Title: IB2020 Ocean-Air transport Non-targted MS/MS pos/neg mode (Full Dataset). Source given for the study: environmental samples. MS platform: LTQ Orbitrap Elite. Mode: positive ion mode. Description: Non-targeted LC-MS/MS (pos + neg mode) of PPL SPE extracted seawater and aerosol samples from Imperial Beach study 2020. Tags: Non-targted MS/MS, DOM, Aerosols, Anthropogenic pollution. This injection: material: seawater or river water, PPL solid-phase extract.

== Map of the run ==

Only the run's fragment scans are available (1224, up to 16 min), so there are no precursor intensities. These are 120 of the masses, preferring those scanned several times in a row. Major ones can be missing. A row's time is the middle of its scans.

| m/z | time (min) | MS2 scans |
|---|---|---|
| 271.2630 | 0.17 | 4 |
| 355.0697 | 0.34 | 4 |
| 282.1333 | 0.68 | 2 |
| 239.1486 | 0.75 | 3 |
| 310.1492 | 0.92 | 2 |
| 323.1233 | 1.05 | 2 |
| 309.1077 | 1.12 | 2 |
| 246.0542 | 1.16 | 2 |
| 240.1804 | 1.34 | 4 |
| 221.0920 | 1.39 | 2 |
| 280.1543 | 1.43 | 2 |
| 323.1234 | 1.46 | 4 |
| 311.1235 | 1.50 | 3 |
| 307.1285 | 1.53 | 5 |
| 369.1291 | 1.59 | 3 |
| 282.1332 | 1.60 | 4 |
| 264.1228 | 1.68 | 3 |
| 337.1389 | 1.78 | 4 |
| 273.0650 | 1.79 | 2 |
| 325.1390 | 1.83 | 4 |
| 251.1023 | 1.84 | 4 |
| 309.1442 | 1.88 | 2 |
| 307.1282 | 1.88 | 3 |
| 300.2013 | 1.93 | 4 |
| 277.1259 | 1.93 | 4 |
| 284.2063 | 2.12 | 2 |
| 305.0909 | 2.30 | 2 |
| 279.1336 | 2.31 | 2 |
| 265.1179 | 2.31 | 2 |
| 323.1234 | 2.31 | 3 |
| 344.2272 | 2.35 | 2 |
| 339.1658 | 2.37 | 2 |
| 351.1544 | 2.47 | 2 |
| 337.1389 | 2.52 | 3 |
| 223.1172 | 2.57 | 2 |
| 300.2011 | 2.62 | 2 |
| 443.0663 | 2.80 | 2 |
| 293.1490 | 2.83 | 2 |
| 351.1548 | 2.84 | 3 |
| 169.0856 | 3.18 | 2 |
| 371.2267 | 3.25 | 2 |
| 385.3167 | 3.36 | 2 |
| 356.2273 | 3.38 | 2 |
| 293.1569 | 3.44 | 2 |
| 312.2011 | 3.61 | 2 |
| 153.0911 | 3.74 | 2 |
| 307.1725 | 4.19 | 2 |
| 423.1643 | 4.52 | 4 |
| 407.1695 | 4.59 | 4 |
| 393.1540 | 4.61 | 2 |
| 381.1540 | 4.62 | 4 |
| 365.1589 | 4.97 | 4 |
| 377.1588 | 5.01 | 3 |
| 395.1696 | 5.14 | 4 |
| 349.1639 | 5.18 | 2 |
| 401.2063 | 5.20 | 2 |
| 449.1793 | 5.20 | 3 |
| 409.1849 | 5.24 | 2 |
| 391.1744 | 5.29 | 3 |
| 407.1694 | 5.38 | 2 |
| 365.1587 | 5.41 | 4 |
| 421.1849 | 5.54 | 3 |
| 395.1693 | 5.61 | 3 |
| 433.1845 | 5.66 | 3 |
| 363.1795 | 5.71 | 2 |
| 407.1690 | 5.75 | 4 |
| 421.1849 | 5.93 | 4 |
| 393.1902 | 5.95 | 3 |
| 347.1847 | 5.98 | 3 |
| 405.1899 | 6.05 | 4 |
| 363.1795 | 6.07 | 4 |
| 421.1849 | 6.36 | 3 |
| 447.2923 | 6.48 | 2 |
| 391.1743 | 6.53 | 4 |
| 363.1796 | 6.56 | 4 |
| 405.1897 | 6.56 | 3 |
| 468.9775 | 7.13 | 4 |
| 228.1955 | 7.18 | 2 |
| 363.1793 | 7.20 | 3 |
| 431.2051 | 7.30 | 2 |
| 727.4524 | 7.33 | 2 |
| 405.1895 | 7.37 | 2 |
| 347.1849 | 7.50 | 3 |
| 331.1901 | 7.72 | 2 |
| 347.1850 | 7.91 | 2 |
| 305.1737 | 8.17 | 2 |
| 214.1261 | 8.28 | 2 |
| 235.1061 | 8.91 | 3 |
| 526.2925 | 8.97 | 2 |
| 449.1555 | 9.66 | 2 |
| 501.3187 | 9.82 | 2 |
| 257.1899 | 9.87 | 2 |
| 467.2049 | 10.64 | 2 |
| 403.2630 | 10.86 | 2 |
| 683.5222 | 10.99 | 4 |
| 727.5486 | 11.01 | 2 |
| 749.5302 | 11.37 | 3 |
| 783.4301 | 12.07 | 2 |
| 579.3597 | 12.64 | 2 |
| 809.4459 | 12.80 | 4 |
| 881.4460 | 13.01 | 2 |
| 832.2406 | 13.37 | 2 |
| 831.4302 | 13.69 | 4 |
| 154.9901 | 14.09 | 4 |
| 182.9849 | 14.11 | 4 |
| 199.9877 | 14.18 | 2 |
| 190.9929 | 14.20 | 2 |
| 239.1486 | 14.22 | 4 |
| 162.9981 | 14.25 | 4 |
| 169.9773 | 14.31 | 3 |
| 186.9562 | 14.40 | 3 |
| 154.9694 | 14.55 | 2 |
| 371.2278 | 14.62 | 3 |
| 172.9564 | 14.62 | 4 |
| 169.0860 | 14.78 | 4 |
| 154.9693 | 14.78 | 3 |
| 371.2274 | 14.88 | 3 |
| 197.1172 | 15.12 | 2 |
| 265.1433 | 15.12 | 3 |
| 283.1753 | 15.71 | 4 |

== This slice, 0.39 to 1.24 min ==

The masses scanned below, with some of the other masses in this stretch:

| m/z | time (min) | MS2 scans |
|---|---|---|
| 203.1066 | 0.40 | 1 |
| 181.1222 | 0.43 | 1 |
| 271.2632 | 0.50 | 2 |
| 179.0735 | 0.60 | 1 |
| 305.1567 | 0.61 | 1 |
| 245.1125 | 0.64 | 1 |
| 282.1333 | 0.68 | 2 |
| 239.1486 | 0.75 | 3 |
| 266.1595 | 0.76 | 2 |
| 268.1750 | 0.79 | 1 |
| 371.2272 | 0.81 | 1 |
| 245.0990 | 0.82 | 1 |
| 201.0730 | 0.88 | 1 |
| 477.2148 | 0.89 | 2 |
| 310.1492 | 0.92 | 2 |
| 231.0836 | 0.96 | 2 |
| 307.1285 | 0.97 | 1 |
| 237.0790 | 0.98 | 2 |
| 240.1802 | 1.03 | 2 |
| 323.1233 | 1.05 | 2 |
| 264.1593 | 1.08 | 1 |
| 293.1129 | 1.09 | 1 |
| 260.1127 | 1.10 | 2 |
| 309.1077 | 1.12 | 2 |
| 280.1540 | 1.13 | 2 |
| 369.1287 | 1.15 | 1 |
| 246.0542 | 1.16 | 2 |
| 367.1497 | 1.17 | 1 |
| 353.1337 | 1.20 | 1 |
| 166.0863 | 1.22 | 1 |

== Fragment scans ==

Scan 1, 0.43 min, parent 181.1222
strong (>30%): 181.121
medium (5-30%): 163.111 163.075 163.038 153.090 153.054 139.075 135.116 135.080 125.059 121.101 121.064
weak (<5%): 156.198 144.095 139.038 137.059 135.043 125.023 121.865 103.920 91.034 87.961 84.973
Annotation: Likely formula C11H16O2 ([M+H]+, ion C11H17O2+).
Peak assignments:
181.121 C11H17O2+ precursor
163.111 C11H15O+ loss of H2O
153.090 C9H13O2+ loss of C2H4
139.075 C8H11O2+ loss of C3H6
137.059 C8H9O2+ loss of C3H8
135.116 C10H15+ loss of CH2O2
135.080 C9H11O+ loss of C2H6O
125.059 C7H9O2+ loss of C4H8
121.101 C9H13+ loss of C2H4O2
121.064 C8H9O+ loss of C3H8O

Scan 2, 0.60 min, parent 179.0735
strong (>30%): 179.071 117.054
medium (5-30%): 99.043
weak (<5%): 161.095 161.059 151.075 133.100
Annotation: [M+H]+ of C7H14O3S; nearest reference C[S+](C)CCC(O)CC(=O)[O-], or a close isomer. Class: Organic acids and derivatives / Hydroxy acids and derivatives.
Peak assignments:
179.071 C7H15O3S+ precursor
117.054 C5H9O3+ loss of C2H6S
99.043 C5H7O2+

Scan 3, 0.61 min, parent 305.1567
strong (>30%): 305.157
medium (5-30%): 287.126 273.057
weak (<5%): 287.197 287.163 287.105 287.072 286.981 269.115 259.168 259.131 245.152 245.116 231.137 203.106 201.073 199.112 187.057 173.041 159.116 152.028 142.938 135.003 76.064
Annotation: The ion is C12H26NaO7+. Another ion of the same compound would help confirm this.

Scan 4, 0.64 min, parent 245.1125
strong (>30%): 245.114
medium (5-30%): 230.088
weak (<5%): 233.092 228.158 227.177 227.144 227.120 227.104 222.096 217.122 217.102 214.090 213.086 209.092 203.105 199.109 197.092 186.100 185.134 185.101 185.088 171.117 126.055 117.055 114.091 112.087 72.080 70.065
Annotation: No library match. No confident formula. Mass differences fit 2 H2O to 209.092. Low-mass fragments fit 114.091 C6H12NO+, 112.087 C5H10N3+, 72.080 C4H10N+, 70.065 C4H8N+.

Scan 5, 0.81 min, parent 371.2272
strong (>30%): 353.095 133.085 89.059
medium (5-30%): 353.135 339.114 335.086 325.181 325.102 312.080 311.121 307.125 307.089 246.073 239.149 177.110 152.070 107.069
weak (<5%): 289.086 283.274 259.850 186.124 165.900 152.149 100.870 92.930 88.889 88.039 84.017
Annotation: Tentatively Octaethylene glycol, OCCOCCOCCOCCOCCOCCOCCOCCO (C16H34O9, [M+H]+).
Peak assignments:
239.149 C10H23O6+ loss of C6H12O3
177.110 C8H17O4+ loss of C8H18O5
133.085 C6H13O3+
107.069 C4H11O3+
89.059 C4H9O2+
Ranked candidates for C16H34O9 [M+H]+:
Octaethylene glycol, OCCOCCOCCOCCOCCOCCOCCOCCO 0.57
none of these 0.43

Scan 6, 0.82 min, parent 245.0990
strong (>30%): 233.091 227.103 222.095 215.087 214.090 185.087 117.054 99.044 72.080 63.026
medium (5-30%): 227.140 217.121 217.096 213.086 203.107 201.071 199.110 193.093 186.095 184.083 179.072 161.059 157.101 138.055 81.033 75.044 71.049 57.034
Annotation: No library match. No confident formula. Mass differences fit CH2O to 215.087. Low-mass fragments fit 157.101 C12H13+, 138.055 C7H8NO2+, 117.054 C5H9O3+, 81.033 C5H5O+, 75.044 C3H7O2+, 72.080 C4H10N+, 71.049 C4H7O+, 57.034 C3H5O+.

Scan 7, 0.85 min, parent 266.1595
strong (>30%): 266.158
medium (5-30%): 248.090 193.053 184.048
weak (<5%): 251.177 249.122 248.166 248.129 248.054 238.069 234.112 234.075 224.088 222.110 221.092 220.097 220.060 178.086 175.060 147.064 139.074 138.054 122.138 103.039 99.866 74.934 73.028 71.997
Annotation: Ion formula probably C11H24NO6+. The call may need more than this one scan.

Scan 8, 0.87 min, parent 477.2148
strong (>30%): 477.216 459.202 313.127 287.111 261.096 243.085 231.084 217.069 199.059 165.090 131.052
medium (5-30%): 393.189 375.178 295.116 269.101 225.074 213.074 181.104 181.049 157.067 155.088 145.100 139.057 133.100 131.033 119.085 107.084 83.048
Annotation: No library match. Formula candidates: C22H37O9S+ 0.25. Mass differences fit H2O to 459.202. Low-mass fragments fit 145.100 C11H13+, 133.100 C10H13+, 131.033 C5H7O4+, 119.085 C9H11+, 83.048 C5H7O+.

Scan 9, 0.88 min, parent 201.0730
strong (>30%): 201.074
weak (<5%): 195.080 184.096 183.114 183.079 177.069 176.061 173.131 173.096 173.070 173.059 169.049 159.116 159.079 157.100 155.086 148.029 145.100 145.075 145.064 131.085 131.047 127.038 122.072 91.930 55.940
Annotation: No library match. No confident formula.

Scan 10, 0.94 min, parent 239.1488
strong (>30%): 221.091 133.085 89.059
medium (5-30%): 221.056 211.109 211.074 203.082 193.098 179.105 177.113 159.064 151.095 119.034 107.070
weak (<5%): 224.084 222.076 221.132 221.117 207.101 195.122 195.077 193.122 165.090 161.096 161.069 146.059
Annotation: [M+H]+ of C10H22O6; a weak lead is pentaethylene glycol, OCCOCCOCCOCCOCCO or something close to it.
Peak assignments:
159.064 C7H11O4+
151.095 C6H15O4+ loss of C4H8O2
133.085 C6H13O3+ loss of C4H10O3
119.034 C4H7O4+
107.070 C4H11O3+ loss of C6H12O3
89.059 C4H9O2+ loss of C6H14O4
Ranked candidates for C10H22O6 [M+H]+:
pentaethylene glycol, OCCOCCOCCOCCOCCO 0.43
none of these 0.57

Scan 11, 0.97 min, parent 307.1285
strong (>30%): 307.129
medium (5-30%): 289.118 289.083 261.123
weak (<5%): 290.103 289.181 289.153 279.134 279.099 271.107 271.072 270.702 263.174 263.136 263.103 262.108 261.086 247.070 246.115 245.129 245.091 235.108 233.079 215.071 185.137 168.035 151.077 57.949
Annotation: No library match. No confident formula. Mass differences fit CH2O2 to 261.123, C2H6O to 261.086.

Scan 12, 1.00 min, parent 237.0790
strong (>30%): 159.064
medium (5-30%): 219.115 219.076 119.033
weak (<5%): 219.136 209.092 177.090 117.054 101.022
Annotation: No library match. Formula candidates: C9H17O5S+ 0.58. If right, neutral C9H16O5S, [M+H]+. Assuming C9H17O5S+: fragment formulas: 159.064 C7H11O4+, 119.033 C4H7O4+, 101.022 C4H5O3+.

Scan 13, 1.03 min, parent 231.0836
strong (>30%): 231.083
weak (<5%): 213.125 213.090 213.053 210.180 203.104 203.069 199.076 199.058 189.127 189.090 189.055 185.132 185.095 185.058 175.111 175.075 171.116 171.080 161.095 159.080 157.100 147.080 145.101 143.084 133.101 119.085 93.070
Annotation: Ion formula probably C8H16NaO6+. Another ion of the same compound would help confirm this.

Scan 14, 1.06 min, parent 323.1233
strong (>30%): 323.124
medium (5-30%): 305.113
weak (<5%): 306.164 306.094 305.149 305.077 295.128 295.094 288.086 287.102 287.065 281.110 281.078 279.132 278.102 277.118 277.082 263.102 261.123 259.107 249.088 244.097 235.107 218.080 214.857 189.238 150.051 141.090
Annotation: The ion is C15H19N2O6+.

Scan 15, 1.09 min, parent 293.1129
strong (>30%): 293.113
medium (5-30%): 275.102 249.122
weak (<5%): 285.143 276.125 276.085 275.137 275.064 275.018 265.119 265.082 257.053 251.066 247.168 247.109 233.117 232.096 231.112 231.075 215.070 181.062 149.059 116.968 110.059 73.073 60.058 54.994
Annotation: The ion is C14H17N2O5+.
Peak assignments:
293.113 C14H17N2O5+ precursor
276.085 C14H14NO5+ loss of NH3
275.102 C14H15N2O4+ loss of H2O
251.066 C11H11N2O5+ loss of C3H6
249.122 C13H17N2O3+ loss of CO2
232.096 C13H14NO3+ loss of CH3NO2
231.112 C13H15N2O2+ loss of CH2O3
231.075 C12H11N2O3+ loss of C2H6O2

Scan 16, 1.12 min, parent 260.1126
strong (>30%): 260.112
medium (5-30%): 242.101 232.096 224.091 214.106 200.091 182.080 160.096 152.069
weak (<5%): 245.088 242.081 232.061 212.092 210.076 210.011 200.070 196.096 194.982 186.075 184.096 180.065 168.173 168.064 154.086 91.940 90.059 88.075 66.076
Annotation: Likely formula C11H17NO6 ([M+H]+, ion C11H18NO6+). Likely class: Carboxylic acids and derivatives.
Peak assignments:
260.112 C11H18NO6+ precursor
242.101 C11H16NO5+ loss of H2O
224.091 C11H14NO4+ loss of 2 H2O
214.106 C10H16NO4+ loss of CH2O2
210.076 C10H12NO4+
200.091 C9H14NO4+ loss of C2H4O2
196.096 C10H14NO3+ loss of CH2O2 + H2O
186.075 C8H12NO4+ loss of C3H6O2
184.096 C9H14NO3+ loss of C2H4O3
182.080 C9H12NO3+ loss of C2H6O3
180.065 C9H10NO3+
160.096 C7H14NO3+ loss of C4H4O3
154.086 C8H12NO2+ loss of C3H6O4
152.069 C8H10NO2+ loss of C3H8O4
88.075 C4H10NO+ loss of C7H8O5

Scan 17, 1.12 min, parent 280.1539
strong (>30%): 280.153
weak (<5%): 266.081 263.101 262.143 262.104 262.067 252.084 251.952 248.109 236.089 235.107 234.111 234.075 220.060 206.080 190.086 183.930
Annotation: Ion formula probably C15H22NO4+. A better scan would help confirm this.

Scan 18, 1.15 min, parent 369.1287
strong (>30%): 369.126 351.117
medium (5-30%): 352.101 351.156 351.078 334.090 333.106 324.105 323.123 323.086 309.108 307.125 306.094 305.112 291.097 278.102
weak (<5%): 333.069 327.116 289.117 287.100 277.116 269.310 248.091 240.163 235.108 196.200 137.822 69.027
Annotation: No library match. Formula candidates: C16H21N2O8+ 0.93. If right, neutral C16H20N2O8, [M+H]+. Assuming C16H21N2O8+: assigned ions: 352.101 C16H18NO8+, 351.117 C16H19N2O7+, 334.090 C16H16NO7+, 333.106 C16H17N2O6+, 327.116 C14H19N2O7+, 323.123 C15H19N2O6+, 323.086 C14H15N2O7+, 305.112 C15H17N2O5+, 289.117 C15H17N2O4+, 248.091 C13H14NO4+. Mass differences fit H2O to 351.117, 2 H2O to 333.106, CH2O2 to 323.123, CH2O2 + H2O to 305.112.

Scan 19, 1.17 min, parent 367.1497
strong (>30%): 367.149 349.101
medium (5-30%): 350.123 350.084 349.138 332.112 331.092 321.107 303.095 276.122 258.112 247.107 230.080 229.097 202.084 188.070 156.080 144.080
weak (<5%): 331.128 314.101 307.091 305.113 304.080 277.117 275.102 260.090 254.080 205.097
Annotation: The ion is C17H23N2O7+.
Peak assignments:
367.149 C17H23N2O7+ precursor
350.123 C17H20NO7+ loss of NH3
349.138 C17H21N2O6+ loss of H2O
332.112 C17H18NO6+ loss of H2O + NH3
331.128 C17H19N2O5+ loss of 2 H2O
321.107 C15H17N2O6+ loss of C2H6O
314.101 C17H16NO5+ loss of 2 H2O + NH3
307.091 C14H15N2O6+ loss of C3H8O
304.080 C15H14NO6+
303.095 C15H15N2O5+
277.117 C14H17N2O4+ loss of C3H6O3
276.122 C15H18NO4+ loss of C2H5NO3
275.102 C14H15N2O4+ loss of C3H8O3
260.090 C14H14NO4+ loss of C3H9NO3
258.112 C15H16NO3+ loss of C2H7NO4
254.080 C15H12NO3+
247.107 C13H15N2O3+ loss of C4H8O4
230.080 C13H12NO3+ loss of C4H11NO4
229.097 C13H13N2O2+ loss of C4H10O5
205.097 C11H13N2O2+ loss of C6H10O5
188.070 C11H10NO2+ loss of C6H13NO5
156.080 C11H10N+
144.080 C10H10N+

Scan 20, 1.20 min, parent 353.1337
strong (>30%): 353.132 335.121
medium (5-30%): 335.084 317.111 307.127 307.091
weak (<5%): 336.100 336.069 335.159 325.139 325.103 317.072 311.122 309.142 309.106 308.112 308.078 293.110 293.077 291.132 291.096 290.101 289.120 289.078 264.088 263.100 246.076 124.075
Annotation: Ion formula probably C16H21N2O7+. A better scan would help confirm this.
Peak assignments:
353.132 C16H21N2O7+ precursor
335.121 C16H19N2O6+ loss of H2O
311.122 C14H19N2O6+ loss of C2H2O
309.142 C15H21N2O5+ loss of CO2
309.106 C14H17N2O6+ loss of C2H4O
308.112 C15H18NO6+ loss of CH3NO
307.127 C15H19N2O5+ loss of CH2O2
307.091 C14H15N2O6+ loss of C2H6O
291.132 C15H19N2O4+ loss of CH2O3
291.096 C14H15N2O5+ loss of C2H6O2
290.101 C15H16NO5+ loss of CH5NO2
246.076 C13H12NO4+ loss of C3H9NO3
124.075 C7H10NO+

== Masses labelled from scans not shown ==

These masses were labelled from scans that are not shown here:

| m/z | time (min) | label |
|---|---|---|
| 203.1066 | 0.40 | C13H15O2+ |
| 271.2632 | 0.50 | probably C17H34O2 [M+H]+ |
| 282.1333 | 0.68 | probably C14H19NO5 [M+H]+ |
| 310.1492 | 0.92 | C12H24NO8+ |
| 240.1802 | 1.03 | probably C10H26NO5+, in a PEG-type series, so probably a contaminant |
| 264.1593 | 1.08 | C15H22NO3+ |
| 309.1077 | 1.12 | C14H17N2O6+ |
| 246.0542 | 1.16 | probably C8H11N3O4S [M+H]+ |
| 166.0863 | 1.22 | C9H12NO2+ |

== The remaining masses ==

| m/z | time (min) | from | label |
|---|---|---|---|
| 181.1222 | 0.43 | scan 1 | probably C11H16O2 [M+H]+ |
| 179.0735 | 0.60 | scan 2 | tentatively C[S+](C)CCC(O)CC(=O)[O-] or an isomer, C7H14O3S [M+H]+ |
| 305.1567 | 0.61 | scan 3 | probably C12H26NaO7+ |
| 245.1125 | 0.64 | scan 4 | unknown |
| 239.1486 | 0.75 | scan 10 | tentatively pentaethylene glycol or an isomer, C10H22O6 [M+H]+, usually a lab contaminant |
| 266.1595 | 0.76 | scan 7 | tentatively C11H24NO6+ |
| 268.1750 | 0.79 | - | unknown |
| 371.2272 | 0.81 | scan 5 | tentatively Octaethylene glycol, C16H34O9 [M+H]+, usually a lab contaminant |
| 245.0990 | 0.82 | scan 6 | unknown |
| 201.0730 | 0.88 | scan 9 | unknown |
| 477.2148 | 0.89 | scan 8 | unknown |
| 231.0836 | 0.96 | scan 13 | tentatively C8H16NaO6+ |
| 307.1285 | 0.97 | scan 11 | unknown |
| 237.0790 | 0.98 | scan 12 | unknown |
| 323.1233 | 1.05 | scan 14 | probably C15H19N2O6+ |
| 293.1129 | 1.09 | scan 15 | C14H17N2O5+ |
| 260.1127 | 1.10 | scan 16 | probably C11H17NO6 [M+H]+ |
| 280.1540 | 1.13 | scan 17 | tentatively C15H22NO4+ |
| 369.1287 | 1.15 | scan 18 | unknown |
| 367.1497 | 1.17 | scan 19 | C17H23N2O7+ |
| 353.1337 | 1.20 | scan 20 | tentatively C16H21N2O7+ |